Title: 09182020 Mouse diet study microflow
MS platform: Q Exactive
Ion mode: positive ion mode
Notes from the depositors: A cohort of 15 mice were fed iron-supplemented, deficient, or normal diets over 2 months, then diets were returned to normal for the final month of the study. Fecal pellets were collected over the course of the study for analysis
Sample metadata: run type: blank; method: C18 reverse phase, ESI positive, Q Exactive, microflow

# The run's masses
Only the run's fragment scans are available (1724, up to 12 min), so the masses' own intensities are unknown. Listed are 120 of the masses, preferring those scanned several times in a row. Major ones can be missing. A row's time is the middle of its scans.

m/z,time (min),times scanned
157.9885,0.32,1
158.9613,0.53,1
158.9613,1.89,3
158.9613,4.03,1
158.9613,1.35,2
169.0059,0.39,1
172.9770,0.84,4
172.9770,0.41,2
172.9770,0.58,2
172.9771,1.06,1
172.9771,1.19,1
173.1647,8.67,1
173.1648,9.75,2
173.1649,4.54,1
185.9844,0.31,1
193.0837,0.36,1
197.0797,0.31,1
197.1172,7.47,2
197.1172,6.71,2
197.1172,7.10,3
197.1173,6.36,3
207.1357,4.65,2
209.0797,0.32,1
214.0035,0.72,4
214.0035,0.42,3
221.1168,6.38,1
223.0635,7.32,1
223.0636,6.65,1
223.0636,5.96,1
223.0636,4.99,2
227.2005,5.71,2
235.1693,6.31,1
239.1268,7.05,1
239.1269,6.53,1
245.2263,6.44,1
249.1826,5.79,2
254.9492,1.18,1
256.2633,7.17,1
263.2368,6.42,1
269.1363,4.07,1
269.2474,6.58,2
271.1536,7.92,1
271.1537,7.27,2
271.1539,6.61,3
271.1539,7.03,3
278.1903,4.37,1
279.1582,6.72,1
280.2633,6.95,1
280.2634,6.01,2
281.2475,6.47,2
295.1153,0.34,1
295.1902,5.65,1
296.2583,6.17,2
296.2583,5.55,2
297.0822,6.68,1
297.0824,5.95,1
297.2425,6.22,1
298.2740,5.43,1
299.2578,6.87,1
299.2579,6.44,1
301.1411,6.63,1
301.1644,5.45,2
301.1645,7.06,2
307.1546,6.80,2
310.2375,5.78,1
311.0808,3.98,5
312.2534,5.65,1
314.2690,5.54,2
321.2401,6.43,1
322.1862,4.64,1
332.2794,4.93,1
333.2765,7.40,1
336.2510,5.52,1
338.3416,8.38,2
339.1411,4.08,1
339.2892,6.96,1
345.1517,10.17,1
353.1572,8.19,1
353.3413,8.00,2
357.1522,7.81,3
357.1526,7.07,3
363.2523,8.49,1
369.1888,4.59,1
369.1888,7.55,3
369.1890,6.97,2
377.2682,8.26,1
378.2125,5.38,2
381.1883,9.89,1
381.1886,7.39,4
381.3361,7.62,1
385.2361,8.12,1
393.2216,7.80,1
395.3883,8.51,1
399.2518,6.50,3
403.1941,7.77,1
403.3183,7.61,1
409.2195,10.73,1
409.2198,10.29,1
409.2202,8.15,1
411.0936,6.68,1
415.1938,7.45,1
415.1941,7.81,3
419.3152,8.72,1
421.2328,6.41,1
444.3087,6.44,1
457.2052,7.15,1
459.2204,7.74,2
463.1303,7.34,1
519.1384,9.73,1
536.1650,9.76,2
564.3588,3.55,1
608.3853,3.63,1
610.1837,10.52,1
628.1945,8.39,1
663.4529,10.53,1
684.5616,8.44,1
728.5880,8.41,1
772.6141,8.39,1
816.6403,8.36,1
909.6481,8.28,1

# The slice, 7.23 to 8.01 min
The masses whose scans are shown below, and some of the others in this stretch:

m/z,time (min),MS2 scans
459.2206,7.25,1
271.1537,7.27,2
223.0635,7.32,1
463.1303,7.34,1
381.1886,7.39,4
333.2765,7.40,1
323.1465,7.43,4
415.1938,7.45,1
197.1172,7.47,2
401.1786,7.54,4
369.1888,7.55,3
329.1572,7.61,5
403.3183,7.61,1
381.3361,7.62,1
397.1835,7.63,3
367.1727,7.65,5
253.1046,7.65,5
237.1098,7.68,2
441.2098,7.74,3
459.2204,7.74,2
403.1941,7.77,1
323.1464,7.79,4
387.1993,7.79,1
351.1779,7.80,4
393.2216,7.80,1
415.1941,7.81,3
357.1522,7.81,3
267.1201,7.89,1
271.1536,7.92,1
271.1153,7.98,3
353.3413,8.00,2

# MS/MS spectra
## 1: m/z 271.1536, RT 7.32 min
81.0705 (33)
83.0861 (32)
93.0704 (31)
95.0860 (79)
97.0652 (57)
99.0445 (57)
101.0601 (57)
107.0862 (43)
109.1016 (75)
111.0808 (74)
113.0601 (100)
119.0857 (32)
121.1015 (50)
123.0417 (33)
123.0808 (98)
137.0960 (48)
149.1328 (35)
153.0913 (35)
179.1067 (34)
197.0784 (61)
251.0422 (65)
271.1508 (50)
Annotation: Best ion formula, uncertain: C14H23O5+. Confidence 0.82.
Fragment ions: 179.1067 = C11H15O2+ (loss of C3H8O3); 153.0913 = C9H13O2+; 149.1328 = C11H17+; 119.0857 = C9H11+; 113.0601 = C6H9O2+; 111.0808 = C7H11O+; 109.1016 = C8H13+; 107.0862 = C8H11+; 101.0601 = C5H9O2+; 99.0445 = C5H7O2+; 97.0652 = C6H9O+; 95.0860 = C7H11+; 93.0704 = C7H9+; 83.0861 = C6H11+; 81.0705 = C6H9+

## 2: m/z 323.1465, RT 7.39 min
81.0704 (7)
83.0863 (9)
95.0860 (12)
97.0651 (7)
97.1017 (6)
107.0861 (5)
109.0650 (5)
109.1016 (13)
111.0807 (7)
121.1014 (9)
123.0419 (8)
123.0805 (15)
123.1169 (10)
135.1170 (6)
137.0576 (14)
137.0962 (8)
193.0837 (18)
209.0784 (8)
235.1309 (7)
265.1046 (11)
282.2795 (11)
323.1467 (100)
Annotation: Likely formula C15H24O6 ([M+Na]+, ion C15H24NaO6+). Confidence 0.90.
Fragment ions: 323.1467 = C15H24NaO6+ (precursor); 265.1046 = C12H18NaO5+ (loss of C3H6O); 235.1309 = C12H20NaO3+ (loss of C3H4O3); 209.0784 = C9H14NaO4+; 193.0837 = C9H14NaO3+; 135.1170 = C10H15+; 111.0807 = C7H11O+; 109.1016 = C8H13+; 109.0650 = C7H9O+; 107.0861 = C8H11+; 97.1017 = C7H13+; 97.0651 = C6H9O+; 95.0860 = C7H11+; 83.0863 = C6H11+; 81.0704 = C6H9+

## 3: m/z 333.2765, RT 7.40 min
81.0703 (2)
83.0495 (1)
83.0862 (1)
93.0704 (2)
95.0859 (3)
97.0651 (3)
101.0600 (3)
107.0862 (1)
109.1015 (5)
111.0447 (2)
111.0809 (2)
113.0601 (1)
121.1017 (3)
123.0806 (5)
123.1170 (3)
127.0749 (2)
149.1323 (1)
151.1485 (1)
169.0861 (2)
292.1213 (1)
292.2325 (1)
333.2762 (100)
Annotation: Likely formula C20H38O2 ([M+Na]+, ion C20H38NaO2+). Another ion of the same compound would help confirm this. Confidence 0.77.
Fragment ions: 333.2762 = C20H38NaO2+ (precursor); 151.1485 = C11H19+; 149.1323 = C11H17+; 127.0749 = C7H11O2+; 113.0601 = C6H9O2+; 111.0809 = C7H11O+; 109.1015 = C8H13+; 107.0862 = C8H11+; 101.0600 = C5H9O2+; 97.0651 = C6H9O+; 95.0859 = C7H11+; 93.0704 = C7H9+; 83.0862 = C6H11+; 83.0495 = C5H7O+; 81.0703 = C6H9+

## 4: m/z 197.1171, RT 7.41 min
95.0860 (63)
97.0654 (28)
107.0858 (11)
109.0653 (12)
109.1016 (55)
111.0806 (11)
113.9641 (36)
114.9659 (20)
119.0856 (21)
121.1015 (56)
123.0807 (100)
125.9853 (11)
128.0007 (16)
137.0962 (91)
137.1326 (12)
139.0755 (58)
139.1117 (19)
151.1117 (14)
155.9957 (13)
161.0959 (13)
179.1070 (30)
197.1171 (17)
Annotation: The ion is C11H17O3+. Confidence 1.00.
Fragment ions: 197.1171 = C11H17O3+ (precursor); 179.1070 = C11H15O2+ (loss of H2O); 161.0959 = C11H13O+ (loss of 2 H2O); 151.1117 = C10H15O+ (loss of CH2O2); 139.1117 = C9H15O+ (loss of C2H2O2); 139.0755 = C8H11O2+ (loss of C3H6O); 119.0856 = C9H11+ (loss of C2H6O3); 111.0806 = C7H11O+ (loss of C4H6O2); 109.1016 = C8H13+ (loss of C3H4O3); 109.0653 = C7H9O+ (loss of C4H8O2); 107.0858 = C8H11+ (loss of C3H6O3); 97.0654 = C6H9O+; 95.0860 = C7H11+

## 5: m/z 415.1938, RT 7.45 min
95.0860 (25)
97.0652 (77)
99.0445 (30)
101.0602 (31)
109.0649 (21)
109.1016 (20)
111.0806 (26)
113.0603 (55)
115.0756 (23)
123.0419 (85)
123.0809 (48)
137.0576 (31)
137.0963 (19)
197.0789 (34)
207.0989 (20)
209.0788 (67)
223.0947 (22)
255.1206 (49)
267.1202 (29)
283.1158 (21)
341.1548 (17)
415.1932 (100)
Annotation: Likely formula C18H32O9 ([M+Na]+, ion C18H32NaO9+). Confidence 0.75.
Fragment ions: 415.1932 = C18H32NaO9+ (precursor); 283.1158 = C12H20NaO6+; 267.1202 = C12H20NaO5+; 255.1206 = C11H20NaO5+; 223.0947 = C10H16NaO4+; 209.0788 = C9H14NaO4+; 197.0789 = C8H14NaO4+; 115.0756 = C6H11O2+; 113.0603 = C6H9O2+; 111.0806 = C7H11O+; 109.1016 = C8H13+; 109.0649 = C7H9O+; 101.0602 = C5H9O2+; 99.0445 = C5H7O2+; 97.0652 = C6H9O+; 95.0860 = C7H11+

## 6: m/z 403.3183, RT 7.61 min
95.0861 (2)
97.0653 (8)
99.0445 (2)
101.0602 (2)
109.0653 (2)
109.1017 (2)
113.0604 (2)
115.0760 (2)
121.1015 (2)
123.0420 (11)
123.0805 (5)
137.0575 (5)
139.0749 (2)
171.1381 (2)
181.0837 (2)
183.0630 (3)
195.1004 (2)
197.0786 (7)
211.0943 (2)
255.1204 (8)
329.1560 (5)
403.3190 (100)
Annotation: The ion is C24H44NaO3+. Another ion of the same compound would help confirm this. Confidence 0.92.
Fragment ions: 403.3190 = C24H44NaO3+ (precursor); 195.1004 = C9H16NaO3+; 181.0837 = C8H14NaO3+; 171.1381 = C10H19O2+; 115.0760 = C6H11O2+; 113.0604 = C6H9O2+; 109.1017 = C8H13+; 109.0653 = C7H9O+; 101.0602 = C5H9O2+; 99.0445 = C5H7O2+; 97.0653 = C6H9O+; 95.0861 = C7H11+

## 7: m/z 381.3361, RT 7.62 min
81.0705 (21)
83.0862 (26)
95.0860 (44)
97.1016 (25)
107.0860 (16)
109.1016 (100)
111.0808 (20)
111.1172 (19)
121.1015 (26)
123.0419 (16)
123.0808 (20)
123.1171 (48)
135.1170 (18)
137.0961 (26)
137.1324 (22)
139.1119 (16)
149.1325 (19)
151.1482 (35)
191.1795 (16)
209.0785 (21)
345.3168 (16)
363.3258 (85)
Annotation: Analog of FA 22:1; mass difference +42.0106, +C2H2O. 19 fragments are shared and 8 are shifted. So [M+H]+ of C24H44O3. The link is tentative.
Fragment ions: 363.3258 = C24H43O2+ (loss of H2O); 345.3168 = C24H41O+ (loss of 2 H2O); 191.1795 = C14H23+; 151.1482 = C11H19+; 149.1325 = C11H17+; 139.1119 = C9H15O+; 137.1324 = C10H17+; 135.1170 = C10H15+; 111.1172 = C8H15+; 111.0808 = C7H11O+; 109.1016 = C8H13+; 107.0860 = C8H11+; 97.1016 = C7H13+; 95.0860 = C7H11+; 83.0862 = C6H11+; 81.0705 = C6H9+

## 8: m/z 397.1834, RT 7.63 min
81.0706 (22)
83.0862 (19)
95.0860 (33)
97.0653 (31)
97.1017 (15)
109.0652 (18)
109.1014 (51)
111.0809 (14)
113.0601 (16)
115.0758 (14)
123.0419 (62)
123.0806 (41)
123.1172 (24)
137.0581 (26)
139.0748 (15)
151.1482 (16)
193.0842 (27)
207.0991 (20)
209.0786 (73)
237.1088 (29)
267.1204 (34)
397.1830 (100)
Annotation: Likely formula C18H30O8 ([M+Na]+, ion C18H30NaO8+). A better scan would help confirm this. Confidence 0.81.
Fragment ions: 397.1830 = C18H30NaO8+ (precursor); 267.1204 = C12H20NaO5+; 209.0786 = C9H14NaO4+; 207.0991 = C10H16NaO3+; 193.0842 = C9H14NaO3+; 151.1482 = C11H19+; 115.0758 = C6H11O2+; 113.0601 = C6H9O2+; 111.0809 = C7H11O+; 109.1014 = C8H13+; 109.0652 = C7H9O+; 97.1017 = C7H13+; 97.0653 = C6H9O+; 95.0860 = C7H11+; 83.0862 = C6H11+; 81.0706 = C6H9+

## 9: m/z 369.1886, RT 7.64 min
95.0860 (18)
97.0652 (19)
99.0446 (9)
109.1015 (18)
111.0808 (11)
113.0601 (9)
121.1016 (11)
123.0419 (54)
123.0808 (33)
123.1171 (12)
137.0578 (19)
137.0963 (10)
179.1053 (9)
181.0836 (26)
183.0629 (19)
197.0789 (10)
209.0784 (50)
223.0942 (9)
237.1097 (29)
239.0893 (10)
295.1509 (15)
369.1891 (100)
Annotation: Likely formula C17H30O7 ([M+Na]+, ion C17H30NaO7+). Confidence 0.79.
Fragment ions: 369.1891 = C17H30NaO7+ (precursor); 239.0893 = C10H16NaO5+; 237.1097 = C11H18NaO4+; 223.0942 = C10H16NaO4+; 209.0784 = C9H14NaO4+; 197.0789 = C8H14NaO4+; 183.0629 = C7H12NaO4+; 181.0836 = C8H14NaO3+; 179.1053 = C9H16NaO2+; 113.0601 = C6H9O2+; 111.0808 = C7H11O+; 109.1015 = C8H13+; 99.0446 = C5H7O2+; 97.0652 = C6H9O+; 95.0860 = C7H11+

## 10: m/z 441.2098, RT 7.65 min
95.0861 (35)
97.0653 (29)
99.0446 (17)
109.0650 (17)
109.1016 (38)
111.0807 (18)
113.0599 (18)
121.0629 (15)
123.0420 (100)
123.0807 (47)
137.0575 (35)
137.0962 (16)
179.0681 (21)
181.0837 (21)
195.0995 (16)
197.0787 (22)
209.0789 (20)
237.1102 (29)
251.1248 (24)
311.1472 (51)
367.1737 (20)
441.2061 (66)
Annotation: Small ions: 111.0807 C7H11O+, 109.1016 C8H13+, 109.0650 C7H9O+, 99.0446 C5H7O2+, 97.0653 C6H9O+, 95.0861 C7H11+. Tentative formulas, best first: C20H34NaO9+ 0.12. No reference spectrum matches.

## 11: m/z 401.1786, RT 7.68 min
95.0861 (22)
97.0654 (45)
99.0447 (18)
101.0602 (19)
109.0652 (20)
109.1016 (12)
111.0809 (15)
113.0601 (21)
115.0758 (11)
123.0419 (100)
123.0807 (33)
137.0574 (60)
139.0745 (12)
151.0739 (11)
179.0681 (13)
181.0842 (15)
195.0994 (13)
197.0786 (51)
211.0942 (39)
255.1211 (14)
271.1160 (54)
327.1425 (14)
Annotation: Best ion formula, uncertain: C17H30NaO9+. Another ion of the same compound would help confirm this. Confidence 0.64.
Fragment ions: 327.1425 = C14H24NaO7+ (loss of C3H6O2); 271.1160 = C11H20NaO6+; 255.1211 = C11H20NaO5+; 211.0942 = C9H16NaO4+; 197.0786 = C8H14NaO4+; 195.0994 = C9H16NaO3+; 181.0842 = C8H14NaO3+; 179.0681 = C8H12NaO3+; 151.0739 = C7H12NaO2+; 115.0758 = C6H11O2+; 113.0601 = C6H9O2+; 111.0809 = C7H11O+; 109.1016 = C8H13+; 109.0652 = C7H9O+; 101.0602 = C5H9O2+; 99.0447 = C5H7O2+; 97.0654 = C6H9O+; 95.0861 = C7H11+

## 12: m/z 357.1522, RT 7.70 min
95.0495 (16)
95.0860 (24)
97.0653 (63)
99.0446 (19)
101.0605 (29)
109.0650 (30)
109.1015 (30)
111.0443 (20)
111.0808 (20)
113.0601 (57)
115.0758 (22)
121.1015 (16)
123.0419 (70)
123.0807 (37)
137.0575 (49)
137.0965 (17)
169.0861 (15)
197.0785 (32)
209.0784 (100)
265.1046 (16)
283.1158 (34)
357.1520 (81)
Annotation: Small ions: 115.0758 C6H11O2+, 113.0601 C6H9O2+, 111.0808 C7H11O+, 111.0443 C6H7O2+, 109.1015 C8H13+, 109.0650 C7H9O+, 101.0605 C5H9O2+, 99.0446 C5H7O2+, 97.0653 C6H9O+, 95.0860 C7H11+, 95.0495 C6H7O+. Tentative formulas, best first: C15H26NaO8+ 0.38. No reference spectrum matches.

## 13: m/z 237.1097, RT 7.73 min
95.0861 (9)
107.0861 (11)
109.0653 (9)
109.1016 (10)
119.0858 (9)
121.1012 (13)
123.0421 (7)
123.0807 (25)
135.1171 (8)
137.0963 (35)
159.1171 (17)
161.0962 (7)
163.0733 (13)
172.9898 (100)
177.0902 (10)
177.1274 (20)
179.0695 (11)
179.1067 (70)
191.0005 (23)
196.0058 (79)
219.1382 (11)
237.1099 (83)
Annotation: Best ion formula, uncertain: C11H18NaO4+. Possibly formed in the source.

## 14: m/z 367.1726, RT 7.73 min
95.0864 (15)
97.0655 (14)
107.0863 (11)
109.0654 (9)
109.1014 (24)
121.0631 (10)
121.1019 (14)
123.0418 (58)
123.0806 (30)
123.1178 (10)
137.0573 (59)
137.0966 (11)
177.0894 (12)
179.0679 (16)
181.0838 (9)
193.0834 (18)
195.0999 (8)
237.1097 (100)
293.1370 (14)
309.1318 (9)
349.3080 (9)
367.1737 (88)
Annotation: Best ion formula, uncertain: C17H28NaO7+. Confidence 0.76.
Fragment ions: 367.1737 = C17H28NaO7+ (precursor); 309.1318 = C14H22NaO6+ (loss of C3H6O); 293.1370 = C14H22NaO5+ (loss of C3H6O2); 237.1097 = C11H18NaO4+; 195.0999 = C9H16NaO3+; 193.0834 = C9H14NaO3+; 181.0838 = C8H14NaO3+; 179.0679 = C8H12NaO3+; 177.0894 = C9H14NaO2+; 121.0631 = C6H10NaO+; 109.1014 = C8H13+; 109.0654 = C7H9O+; 107.0863 = C8H11+; 97.0655 = C6H9O+; 95.0864 = C7H11+

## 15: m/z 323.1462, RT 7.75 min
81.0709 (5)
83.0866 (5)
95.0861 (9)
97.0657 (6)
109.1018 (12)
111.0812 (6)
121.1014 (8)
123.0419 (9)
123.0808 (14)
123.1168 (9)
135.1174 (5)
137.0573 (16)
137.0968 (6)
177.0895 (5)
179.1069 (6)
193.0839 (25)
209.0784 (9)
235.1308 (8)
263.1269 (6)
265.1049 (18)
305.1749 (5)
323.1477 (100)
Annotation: Likely formula C15H24O6 ([M+Na]+, ion C15H24NaO6+). Confidence 0.90.
Fragment ions: 323.1477 = C15H24NaO6+ (precursor); 265.1049 = C12H18NaO5+ (loss of C3H6O); 263.1269 = C13H20NaO4+ (loss of C2H4O2); 235.1308 = C12H20NaO3+ (loss of C3H4O3); 209.0784 = C9H14NaO4+; 193.0839 = C9H14NaO3+; 179.1069 = C11H15O2+; 177.0895 = C9H14NaO2+; 135.1174 = C10H15+; 111.0812 = C7H11O+; 109.1018 = C8H13+; 97.0657 = C6H9O+; 95.0861 = C7H11+; 83.0866 = C6H11+; 81.0709 = C6H9+

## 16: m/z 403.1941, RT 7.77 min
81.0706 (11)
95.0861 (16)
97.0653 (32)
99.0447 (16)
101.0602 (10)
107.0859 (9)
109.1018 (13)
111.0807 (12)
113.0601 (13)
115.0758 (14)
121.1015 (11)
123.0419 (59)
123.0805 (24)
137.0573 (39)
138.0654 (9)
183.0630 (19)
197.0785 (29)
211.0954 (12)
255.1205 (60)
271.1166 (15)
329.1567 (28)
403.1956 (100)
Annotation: Best ion formula, uncertain: C17H32NaO9+. Confidence 0.64.
Fragment ions: 403.1956 = C17H32NaO9+ (precursor); 271.1166 = C11H20NaO6+; 255.1205 = C11H20NaO5+; 211.0954 = C9H16NaO4+; 197.0785 = C8H14NaO4+; 183.0630 = C7H12NaO4+; 115.0758 = C6H11O2+; 113.0601 = C6H9O2+; 111.0807 = C7H11O+; 109.1018 = C8H13+; 107.0859 = C8H11+; 101.0602 = C5H9O2+; 99.0447 = C5H7O2+; 97.0653 = C6H9O+; 95.0861 = C7H11+; 81.0706 = C6H9+

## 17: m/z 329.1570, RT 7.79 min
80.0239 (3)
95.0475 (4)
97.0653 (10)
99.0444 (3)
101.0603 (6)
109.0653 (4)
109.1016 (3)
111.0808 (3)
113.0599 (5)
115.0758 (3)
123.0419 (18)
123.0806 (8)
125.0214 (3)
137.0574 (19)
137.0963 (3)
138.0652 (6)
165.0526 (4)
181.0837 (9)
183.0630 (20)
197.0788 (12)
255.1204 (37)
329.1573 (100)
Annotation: Likely formula C14H26O7 ([M+Na]+, ion C14H26NaO7+). Confidence 0.80.
Fragment ions: 329.1573 = C14H26NaO7+ (precursor); 255.1204 = C11H20NaO5+ (loss of C3H6O2); 197.0788 = C8H14NaO4+; 183.0630 = C7H12NaO4+; 181.0837 = C8H14NaO3+; 165.0526 = C7H10NaO3+; 125.0214 = C4H6NaO3+; 115.0758 = C6H11O2+; 113.0599 = C6H9O2+; 111.0808 = C7H11O+; 109.1016 = C8H13+; 109.0653 = C7H9O+; 101.0603 = C5H9O2+; 99.0444 = C5H7O2+; 97.0653 = C6H9O+; 95.0475 = C4H8NaO+

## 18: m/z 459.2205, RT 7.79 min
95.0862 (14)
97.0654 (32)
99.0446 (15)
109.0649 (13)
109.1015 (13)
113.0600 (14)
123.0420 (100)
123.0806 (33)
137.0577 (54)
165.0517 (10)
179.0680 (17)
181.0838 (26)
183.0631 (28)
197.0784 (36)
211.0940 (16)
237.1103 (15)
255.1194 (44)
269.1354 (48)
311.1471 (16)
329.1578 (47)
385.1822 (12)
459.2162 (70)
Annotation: Small ions: 113.0600 C6H9O2+, 109.1015 C8H13+, 99.0446 C5H7O2+, 97.0654 C6H9O+, 95.0862 C7H11+. No formula scored well. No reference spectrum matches.

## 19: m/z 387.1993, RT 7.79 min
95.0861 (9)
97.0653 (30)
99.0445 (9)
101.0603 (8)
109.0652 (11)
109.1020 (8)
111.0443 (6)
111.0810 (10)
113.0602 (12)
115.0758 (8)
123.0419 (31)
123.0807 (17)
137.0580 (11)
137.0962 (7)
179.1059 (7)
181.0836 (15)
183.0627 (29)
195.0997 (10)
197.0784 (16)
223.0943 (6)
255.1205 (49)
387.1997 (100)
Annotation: Likely formula C17H32O8 ([M+Na]+, ion C17H32NaO8+). Confidence 0.76.
Fragment ions: 387.1997 = C17H32NaO8+ (precursor); 255.1205 = C11H20NaO5+; 223.0943 = C10H16NaO4+; 197.0784 = C8H14NaO4+; 195.0997 = C9H16NaO3+; 183.0627 = C7H12NaO4+; 181.0836 = C8H14NaO3+; 179.1059 = C9H16NaO2+; 115.0758 = C6H11O2+; 113.0602 = C6H9O2+; 111.0810 = C7H11O+; 111.0443 = C6H7O2+; 109.1020 = C8H13+; 109.0652 = C7H9O+; 101.0603 = C5H9O2+; 99.0445 = C5H7O2+; 97.0653 = C6H9O+; 95.0861 = C7H11+

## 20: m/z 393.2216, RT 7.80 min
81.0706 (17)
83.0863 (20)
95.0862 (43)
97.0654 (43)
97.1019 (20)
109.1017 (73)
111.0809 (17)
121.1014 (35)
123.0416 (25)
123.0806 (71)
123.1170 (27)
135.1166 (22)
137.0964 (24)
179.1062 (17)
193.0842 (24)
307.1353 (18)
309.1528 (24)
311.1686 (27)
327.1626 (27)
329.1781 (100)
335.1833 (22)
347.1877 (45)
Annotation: Small ions: 111.0809 C7H11O+, 109.1017 C8H13+, 97.1019 C7H13+, 97.0654 C6H9O+, 95.0862 C7H11+, 83.0863 C6H11+, 81.0706 C6H9+. No formula scored well. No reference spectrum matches.

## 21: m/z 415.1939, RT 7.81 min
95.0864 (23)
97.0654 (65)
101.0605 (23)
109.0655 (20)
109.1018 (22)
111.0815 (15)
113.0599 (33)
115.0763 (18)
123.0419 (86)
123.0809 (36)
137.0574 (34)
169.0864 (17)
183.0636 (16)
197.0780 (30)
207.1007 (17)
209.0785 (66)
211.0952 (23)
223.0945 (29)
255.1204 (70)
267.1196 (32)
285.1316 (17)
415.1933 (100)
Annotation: Likely formula C18H32O9 ([M+Na]+, ion C18H32NaO9+). Confidence 0.76.
Fragment ions: 415.1933 = C18H32NaO9+ (precursor); 285.1316 = C12H22NaO6+; 255.1204 = C11H20NaO5+; 223.0945 = C10H16NaO4+; 211.0952 = C9H16NaO4+; 209.0785 = C9H14NaO4+; 207.1007 = C10H16NaO3+; 183.0636 = C7H12NaO4+; 169.0864 = C9H13O3+; 115.0763 = C6H11O2+; 113.0599 = C6H9O2+; 111.0815 = C7H11O+; 109.1018 = C8H13+; 109.0655 = C7H9O+; 101.0605 = C5H9O2+; 97.0654 = C6H9O+; 95.0864 = C7H11+

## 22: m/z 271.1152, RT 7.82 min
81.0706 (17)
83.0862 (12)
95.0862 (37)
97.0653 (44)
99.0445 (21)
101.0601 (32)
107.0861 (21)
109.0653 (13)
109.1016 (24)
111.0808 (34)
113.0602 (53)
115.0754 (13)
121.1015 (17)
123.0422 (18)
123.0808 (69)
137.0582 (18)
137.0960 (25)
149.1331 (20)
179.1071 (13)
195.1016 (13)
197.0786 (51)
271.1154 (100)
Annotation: Best ion formula, uncertain: C11H20NaO6+. Another ion of the same compound would help confirm this. Confidence 0.79.
Fragment ions: 271.1154 = C11H20NaO6+ (precursor); 197.0786 = C8H14NaO4+ (loss of C3H6O2); 195.1016 = C11H15O3+; 179.1071 = C11H15O2+; 115.0754 = C6H11O2+; 113.0602 = C6H9O2+; 111.0808 = C7H11O+; 109.1016 = C8H13+; 109.0653 = C7H9O+; 107.0861 = C8H11+; 101.0601 = C5H9O2+; 99.0445 = C5H7O2+; 97.0653 = C6H9O+; 95.0862 = C7H11+; 83.0862 = C6H11+; 81.0706 = C6H9+

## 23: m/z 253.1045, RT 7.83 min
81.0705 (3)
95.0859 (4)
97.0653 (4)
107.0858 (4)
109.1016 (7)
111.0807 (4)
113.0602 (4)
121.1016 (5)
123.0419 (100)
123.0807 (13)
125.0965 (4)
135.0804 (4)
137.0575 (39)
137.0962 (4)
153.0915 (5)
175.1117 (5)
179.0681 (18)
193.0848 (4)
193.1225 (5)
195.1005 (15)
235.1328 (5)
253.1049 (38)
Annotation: Best ion formula, uncertain: C11H18NaO5+. Confidence 0.56.
Fragment ions: 253.1049 = C11H18NaO5+ (precursor); 195.1005 = C9H16NaO3+ (loss of C2H2O2); 179.0681 = C8H12NaO3+ (loss of C3H6O2); 153.0915 = C9H13O2+; 135.0804 = C9H11O+; 125.0965 = C8H13O+; 109.1016 = C8H13+; 107.0858 = C8H11+

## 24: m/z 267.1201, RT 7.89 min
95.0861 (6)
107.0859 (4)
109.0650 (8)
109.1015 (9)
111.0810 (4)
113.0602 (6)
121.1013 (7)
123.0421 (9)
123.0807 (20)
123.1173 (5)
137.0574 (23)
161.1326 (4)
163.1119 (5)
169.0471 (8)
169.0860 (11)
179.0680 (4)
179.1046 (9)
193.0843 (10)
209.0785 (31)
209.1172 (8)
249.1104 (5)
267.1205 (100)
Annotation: Likely formula C12H20O5 ([M+Na]+, ion C12H20NaO5+). Confidence 0.83.
Fragment ions: 267.1205 = C12H20NaO5+ (precursor); 249.1104 = C12H18NaO4+ (loss of H2O); 209.1172 = C12H17O3+; 209.0785 = C9H14NaO4+ (loss of C3H6O); 193.0843 = C9H14NaO3+ (loss of C3H6O2); 179.1046 = C9H16NaO2+ (loss of C3H4O3); 179.0680 = C8H12NaO3+ (loss of C4H8O2); 169.0860 = C9H13O3+ (loss of C3H7NaO2); 169.0471 = C6H10NaO4+ (loss of C6H10O); 163.1119 = C11H15O+; 113.0602 = C6H9O2+; 111.0810 = C7H11O+; 109.1015 = C8H13+; 109.0650 = C7H9O+; 107.0859 = C8H11+; 95.0861 = C7H11+

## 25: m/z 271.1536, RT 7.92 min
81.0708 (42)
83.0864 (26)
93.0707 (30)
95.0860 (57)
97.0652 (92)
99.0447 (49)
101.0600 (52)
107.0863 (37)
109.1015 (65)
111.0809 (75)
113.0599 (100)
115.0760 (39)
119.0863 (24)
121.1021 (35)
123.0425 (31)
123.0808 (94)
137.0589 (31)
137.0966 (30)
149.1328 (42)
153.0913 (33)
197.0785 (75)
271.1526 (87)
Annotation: Likely formula C14H22O5 ([M+H]+, ion C14H23O5+). Confidence 0.78.
Fragment ions: 271.1526 = C14H23O5+ (precursor); 153.0913 = C9H13O2+; 149.1328 = C11H17+; 119.0863 = C9H11+; 115.0760 = C6H11O2+; 113.0599 = C6H9O2+; 111.0809 = C7H11O+; 109.1015 = C8H13+; 107.0863 = C8H11+; 101.0600 = C5H9O2+; 99.0447 = C5H7O2+; 97.0652 = C6H9O+; 95.0860 = C7H11+; 93.0707 = C7H9+; 83.0864 = C6H11+; 81.0708 = C6H9+

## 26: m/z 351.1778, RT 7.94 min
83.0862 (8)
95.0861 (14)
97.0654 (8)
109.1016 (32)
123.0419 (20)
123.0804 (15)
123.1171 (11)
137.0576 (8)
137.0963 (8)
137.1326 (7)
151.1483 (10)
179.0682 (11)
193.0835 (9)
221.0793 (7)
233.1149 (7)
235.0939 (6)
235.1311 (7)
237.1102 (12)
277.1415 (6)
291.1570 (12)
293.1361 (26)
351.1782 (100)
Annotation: Likely formula C17H28O6 ([M+Na]+, ion C17H28NaO6+). A better scan would help confirm this. Confidence 0.70.
Fragment ions: 351.1782 = C17H28NaO6+ (precursor); 293.1361 = C14H22NaO5+ (loss of C3H6O); 291.1570 = C15H24NaO4+ (loss of C2H4O2); 277.1415 = C14H22NaO4+ (loss of C3H6O2); 237.1102 = C11H18NaO4+; 235.1311 = C12H20NaO3+; 233.1149 = C12H18NaO3+; 221.0793 = C10H14NaO4+; 193.0835 = C9H14NaO3+; 179.0682 = C8H12NaO3+; 151.1483 = C11H19+; 137.1326 = C10H17+; 109.1016 = C8H13+; 97.0654 = C6H9O+; 95.0861 = C7H11+; 83.0862 = C6H11+

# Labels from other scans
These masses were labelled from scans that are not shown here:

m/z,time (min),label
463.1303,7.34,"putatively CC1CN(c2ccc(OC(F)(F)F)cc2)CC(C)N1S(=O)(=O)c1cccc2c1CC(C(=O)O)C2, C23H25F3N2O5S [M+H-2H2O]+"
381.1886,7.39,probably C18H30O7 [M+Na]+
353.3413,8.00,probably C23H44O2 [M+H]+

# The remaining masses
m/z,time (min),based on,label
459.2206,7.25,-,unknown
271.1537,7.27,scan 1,tentatively C14H23O5+
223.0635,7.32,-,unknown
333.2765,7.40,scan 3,probably C20H38O2 [M+Na]+
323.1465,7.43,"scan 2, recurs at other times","probably C15H24O6 [M+Na]+ (perhaps background, or a peak's tail)"
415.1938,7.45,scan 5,probably C18H32O9 [M+Na]+
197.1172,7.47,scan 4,C11H17O3+
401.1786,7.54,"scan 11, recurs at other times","tentatively C17H30NaO9+ (perhaps background, or a peak's tail)"
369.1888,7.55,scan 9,probably C17H30O7 [M+Na]+
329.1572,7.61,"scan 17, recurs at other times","probably C14H26O7 [M+Na]+ (perhaps background, or a peak's tail)"
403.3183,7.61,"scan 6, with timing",probably [M+Na]+ of the molecule that gives 381.3361 (C24H44O3)
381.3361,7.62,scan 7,probably C24H44O3 [M+H]+
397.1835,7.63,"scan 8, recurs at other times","probably C18H30O8 [M+Na]+ (perhaps background, or a peak's tail)"
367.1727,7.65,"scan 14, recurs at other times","tentatively C17H28NaO7+ (perhaps background, or a peak's tail)"
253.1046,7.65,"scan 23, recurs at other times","tentatively C11H18NaO5+ (perhaps background, or a peak's tail)"
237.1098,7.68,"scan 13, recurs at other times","tentatively C11H18NaO4+ (perhaps background, or a peak's tail)"
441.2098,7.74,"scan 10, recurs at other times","unknown (perhaps background, or a peak's tail)"
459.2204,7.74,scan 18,unknown
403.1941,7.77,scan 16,tentatively C17H32NaO9+
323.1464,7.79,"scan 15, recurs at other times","probably C15H24O6 [M+Na]+ (perhaps background, or a peak's tail)"
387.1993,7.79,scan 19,probably C17H32O8 [M+Na]+
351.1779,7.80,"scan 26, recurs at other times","probably C17H28O6 [M+Na]+ (perhaps background, or a peak's tail)"
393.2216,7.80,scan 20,unknown
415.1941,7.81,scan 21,probably C18H32O9 [M+Na]+
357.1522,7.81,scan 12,unknown
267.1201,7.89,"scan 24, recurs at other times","probably C12H20O5 [M+Na]+ (perhaps background, or a peak's tail)"
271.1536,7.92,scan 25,probably C14H22O5 [M+H]+
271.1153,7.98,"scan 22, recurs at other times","tentatively C11H20NaO6+ (perhaps background, or a peak's tail)"

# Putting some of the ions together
- At 7.62 min, 2 masses probably come from one molecule, C24H44O3: 381.3361 [M+H]+ and 403.3183 [M+Na]+.